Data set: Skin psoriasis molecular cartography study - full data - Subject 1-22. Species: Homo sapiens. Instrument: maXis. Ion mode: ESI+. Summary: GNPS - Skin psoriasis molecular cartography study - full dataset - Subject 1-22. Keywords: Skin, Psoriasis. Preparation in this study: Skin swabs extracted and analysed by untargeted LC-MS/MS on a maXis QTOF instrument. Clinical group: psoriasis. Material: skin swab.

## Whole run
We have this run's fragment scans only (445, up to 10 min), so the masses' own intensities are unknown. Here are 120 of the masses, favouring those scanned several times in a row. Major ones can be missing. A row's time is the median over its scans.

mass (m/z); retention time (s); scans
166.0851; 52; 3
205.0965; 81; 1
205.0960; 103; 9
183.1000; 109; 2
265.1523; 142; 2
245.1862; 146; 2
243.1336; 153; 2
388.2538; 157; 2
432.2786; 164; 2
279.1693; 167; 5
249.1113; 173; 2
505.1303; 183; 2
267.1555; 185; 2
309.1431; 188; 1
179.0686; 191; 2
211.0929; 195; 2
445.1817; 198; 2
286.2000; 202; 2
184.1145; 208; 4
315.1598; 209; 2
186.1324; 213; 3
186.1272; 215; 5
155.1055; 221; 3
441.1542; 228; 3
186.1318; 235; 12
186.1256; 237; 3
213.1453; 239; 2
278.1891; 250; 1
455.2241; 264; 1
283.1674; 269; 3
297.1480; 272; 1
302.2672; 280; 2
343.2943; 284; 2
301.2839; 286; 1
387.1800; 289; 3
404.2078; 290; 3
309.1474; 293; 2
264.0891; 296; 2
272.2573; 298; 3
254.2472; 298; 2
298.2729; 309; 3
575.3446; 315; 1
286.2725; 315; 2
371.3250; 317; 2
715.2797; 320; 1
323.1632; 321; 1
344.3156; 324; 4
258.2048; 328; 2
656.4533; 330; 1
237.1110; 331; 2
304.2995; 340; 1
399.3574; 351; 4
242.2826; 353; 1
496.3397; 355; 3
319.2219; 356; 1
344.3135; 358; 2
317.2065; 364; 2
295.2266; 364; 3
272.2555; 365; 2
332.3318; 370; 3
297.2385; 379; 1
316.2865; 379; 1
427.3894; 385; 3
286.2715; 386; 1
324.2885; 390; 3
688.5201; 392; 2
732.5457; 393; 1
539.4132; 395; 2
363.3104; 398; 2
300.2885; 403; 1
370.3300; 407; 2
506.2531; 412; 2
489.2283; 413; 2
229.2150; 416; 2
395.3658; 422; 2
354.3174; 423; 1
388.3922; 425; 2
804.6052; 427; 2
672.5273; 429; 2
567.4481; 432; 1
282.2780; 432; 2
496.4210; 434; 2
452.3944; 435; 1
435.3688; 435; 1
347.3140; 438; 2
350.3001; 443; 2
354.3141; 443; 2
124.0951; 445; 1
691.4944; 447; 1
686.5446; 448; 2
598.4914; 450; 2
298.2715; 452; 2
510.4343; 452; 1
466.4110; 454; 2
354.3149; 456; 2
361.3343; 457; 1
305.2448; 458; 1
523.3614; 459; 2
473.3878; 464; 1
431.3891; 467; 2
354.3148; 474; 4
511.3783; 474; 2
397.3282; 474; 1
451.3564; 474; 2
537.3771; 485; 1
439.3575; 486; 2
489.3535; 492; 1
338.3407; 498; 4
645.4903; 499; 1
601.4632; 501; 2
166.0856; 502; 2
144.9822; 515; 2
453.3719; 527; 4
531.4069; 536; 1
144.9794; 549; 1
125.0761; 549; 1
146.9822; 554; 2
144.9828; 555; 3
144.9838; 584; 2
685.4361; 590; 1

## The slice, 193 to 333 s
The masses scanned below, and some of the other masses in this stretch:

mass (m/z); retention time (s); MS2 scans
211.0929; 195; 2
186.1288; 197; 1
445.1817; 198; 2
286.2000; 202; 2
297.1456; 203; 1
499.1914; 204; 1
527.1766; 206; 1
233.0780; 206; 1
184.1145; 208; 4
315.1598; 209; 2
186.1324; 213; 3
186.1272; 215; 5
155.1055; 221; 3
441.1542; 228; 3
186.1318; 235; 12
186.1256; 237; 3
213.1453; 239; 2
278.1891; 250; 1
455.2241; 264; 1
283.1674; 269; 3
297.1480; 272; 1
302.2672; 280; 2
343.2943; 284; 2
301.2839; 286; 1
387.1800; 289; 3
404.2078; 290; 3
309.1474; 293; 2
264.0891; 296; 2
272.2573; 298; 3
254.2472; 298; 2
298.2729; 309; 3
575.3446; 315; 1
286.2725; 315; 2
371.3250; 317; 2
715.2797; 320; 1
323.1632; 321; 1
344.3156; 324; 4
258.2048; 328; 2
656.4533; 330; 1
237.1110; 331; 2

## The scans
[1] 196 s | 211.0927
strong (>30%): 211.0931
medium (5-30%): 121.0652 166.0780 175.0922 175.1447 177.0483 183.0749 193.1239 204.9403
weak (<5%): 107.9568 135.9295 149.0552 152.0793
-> Ion formula probably C9H16NaO4+. A better scan would help confirm this.

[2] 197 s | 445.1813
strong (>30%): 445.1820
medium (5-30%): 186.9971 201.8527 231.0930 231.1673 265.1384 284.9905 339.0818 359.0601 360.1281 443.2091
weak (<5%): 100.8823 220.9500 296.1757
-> Ion formula probably C22H30NaO8+. A better scan would help confirm this.

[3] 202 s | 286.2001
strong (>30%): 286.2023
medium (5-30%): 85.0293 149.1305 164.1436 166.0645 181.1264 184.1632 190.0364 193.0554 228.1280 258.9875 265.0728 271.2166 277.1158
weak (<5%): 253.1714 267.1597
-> Ion formula probably C15H28NO4+. A better scan would help confirm this.

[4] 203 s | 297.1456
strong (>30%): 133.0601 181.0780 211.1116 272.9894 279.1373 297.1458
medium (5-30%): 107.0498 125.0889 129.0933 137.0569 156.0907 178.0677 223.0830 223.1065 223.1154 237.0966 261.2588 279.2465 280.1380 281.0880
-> Composition C19H21O3+; not identified further. A better scan would help confirm this. Some main peaks are unassigned, so the spectrum may be mixed.

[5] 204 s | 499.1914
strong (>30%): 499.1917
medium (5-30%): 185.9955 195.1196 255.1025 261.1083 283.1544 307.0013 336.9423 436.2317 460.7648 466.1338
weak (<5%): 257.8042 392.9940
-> Ion formula probably C25H32NaO9+. This ion alone may not settle the call.

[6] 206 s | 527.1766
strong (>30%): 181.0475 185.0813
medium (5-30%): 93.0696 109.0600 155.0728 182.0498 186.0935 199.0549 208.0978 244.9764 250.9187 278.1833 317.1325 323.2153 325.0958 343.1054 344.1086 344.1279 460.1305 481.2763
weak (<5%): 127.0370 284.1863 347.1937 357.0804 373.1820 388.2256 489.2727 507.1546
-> Ion formula probably C24H31O13+. A better scan would help confirm this. Some main peaks are unassigned, so the spectrum may be mixed.

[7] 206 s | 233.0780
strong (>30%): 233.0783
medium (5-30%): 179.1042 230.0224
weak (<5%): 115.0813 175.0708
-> Ion formula probably C11H14NaO4+. A better scan would help confirm this.

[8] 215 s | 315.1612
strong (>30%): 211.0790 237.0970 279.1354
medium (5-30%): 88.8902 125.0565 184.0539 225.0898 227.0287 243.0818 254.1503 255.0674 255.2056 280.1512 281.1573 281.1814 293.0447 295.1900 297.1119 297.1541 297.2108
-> Composition C19H23O4+; not identified further. A better scan would help confirm this. Some main peaks are unassigned, so the spectrum may be mixed.

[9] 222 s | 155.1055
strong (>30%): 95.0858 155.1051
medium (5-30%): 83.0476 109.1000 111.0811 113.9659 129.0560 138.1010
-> Ion formula probably C9H15O2+.
Annotated peaks:
95.0858 C7H11+ loss of C2H4O2
109.1000 C8H13+ loss of CH2O2
111.0811 C7H11O+ loss of C2H4O
155.1051 precursor

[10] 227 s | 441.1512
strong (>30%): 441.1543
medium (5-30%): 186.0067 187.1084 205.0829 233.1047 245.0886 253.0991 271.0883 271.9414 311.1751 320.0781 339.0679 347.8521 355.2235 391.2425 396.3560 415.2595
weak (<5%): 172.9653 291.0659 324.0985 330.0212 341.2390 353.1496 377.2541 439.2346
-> Ion formula probably C22H26NaO8+. A better scan would help confirm this.

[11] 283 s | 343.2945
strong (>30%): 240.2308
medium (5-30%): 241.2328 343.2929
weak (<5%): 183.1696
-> Composition C19H39N2O3+; not identified further.
Annotated peaks:
240.2308 C15H30NO+
343.2929 precursor

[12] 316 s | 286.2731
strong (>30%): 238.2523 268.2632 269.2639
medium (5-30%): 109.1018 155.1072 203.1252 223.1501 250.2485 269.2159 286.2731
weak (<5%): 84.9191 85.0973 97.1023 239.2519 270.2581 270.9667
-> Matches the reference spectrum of SPB 17:1;O2: C17H35NO2, ion [M+H]+. (sphingoid base).
Annotated peaks:
109.1018 C8H13+
238.2523 C16H32N+ loss of CH4O2
268.2632 C17H34NO+ loss of H2O
286.2731 precursor

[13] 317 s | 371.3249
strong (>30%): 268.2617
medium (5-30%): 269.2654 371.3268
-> Ion formula probably C21H43N2O3+. A better scan would help confirm this.
Annotated peaks:
268.2617 C17H34NO+
371.3268 precursor

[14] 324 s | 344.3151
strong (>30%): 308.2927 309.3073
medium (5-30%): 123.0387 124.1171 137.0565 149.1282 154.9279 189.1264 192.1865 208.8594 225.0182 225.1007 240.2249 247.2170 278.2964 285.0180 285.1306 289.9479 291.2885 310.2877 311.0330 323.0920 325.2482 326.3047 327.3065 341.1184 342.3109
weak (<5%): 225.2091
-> A weak lead: Cer 20:0;O2, C20H41NO3, [M+H]+. Some main peaks are unassigned, so the spectrum may be mixed.

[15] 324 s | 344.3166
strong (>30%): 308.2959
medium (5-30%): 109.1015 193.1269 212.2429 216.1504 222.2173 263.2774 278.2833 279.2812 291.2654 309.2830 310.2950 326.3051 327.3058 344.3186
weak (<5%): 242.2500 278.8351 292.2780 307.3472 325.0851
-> Likely formula C20H41NO3 ([M+H]+, ion C20H42NO3+). A better scan would help confirm this.
Annotated peaks:
109.1015 C8H13+
278.2833 C19H36N+
308.2959 C20H38NO+ loss of 2 H2O
326.3051 C20H40NO2+ loss of H2O
344.3186 precursor

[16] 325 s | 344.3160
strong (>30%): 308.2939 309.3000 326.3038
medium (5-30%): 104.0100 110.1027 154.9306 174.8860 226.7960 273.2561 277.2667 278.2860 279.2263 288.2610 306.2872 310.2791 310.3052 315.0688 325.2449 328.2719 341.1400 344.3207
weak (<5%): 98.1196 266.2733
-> Likely formula C20H41NO3 ([M+H]+, ion C20H42NO3+).
Annotated peaks:
273.2561 C20H33+
278.2860 C19H36N+
308.2939 C20H38NO+ loss of 2 H2O
326.3038 C20H40NO2+ loss of H2O

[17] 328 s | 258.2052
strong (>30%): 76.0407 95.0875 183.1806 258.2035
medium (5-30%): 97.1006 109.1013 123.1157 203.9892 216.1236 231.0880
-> By mass alone: 109.1013 C8H13+, 97.1006 C7H13+. No confident formula. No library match.

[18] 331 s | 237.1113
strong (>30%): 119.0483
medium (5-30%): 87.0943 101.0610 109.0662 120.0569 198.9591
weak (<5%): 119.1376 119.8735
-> Composition C13H17O4+; not identified further. Likely class: Benzene and substituted derivatives. A better scan would help confirm this.
Annotated peaks:
119.0483 C8H7O+
120.0569 C8H8O+•

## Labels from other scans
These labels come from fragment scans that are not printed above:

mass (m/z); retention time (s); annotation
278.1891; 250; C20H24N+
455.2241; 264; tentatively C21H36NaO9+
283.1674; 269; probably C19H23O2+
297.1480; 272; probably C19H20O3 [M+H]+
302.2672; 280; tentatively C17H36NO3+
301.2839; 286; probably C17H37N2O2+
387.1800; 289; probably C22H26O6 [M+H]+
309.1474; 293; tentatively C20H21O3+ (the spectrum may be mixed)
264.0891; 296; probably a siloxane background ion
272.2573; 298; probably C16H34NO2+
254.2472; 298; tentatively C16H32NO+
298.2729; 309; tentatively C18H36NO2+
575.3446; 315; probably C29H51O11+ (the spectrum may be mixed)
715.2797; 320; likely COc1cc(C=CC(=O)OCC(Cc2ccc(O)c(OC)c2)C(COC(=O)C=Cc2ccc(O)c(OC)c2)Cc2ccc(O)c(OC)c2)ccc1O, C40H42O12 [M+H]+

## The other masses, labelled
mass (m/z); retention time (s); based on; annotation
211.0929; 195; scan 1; tentatively C9H16NaO4+
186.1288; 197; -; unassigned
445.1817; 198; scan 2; tentatively C22H30NaO8+
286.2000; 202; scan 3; tentatively C15H28NO4+
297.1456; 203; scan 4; probably C19H21O3+ (the spectrum may be mixed)
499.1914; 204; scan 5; tentatively C25H32NaO9+
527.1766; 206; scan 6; tentatively C24H31O13+ (the spectrum may be mixed)
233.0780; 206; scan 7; tentatively C11H14NaO4+
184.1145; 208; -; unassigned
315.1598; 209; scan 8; probably C19H23O4+ (the spectrum may be mixed)
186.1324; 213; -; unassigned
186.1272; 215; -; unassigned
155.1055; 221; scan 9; tentatively C9H15O2+
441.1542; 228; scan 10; tentatively C22H26NaO8+
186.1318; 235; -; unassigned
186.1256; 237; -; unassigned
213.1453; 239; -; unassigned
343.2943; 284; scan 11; C19H39N2O3+
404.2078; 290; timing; probably [M+NH4]+ of the molecule that gives 387.1800 (C22H26O6)
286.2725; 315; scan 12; putatively SPB 17:1;O2, C17H35NO2 [M+H]+
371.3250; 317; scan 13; tentatively C21H43N2O3+
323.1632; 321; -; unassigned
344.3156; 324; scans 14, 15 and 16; tentatively Cer 20:0;O2, C20H41NO3 [M+H]+ (the spectrum may be mixed)
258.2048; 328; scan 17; unassigned
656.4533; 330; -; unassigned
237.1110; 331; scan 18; probably C13H17O4+

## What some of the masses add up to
- At 289 s, 2 masses probably come from one molecule, C22H26O6: 387.1800 [M+H]+ and 404.2078 [M+NH4]+.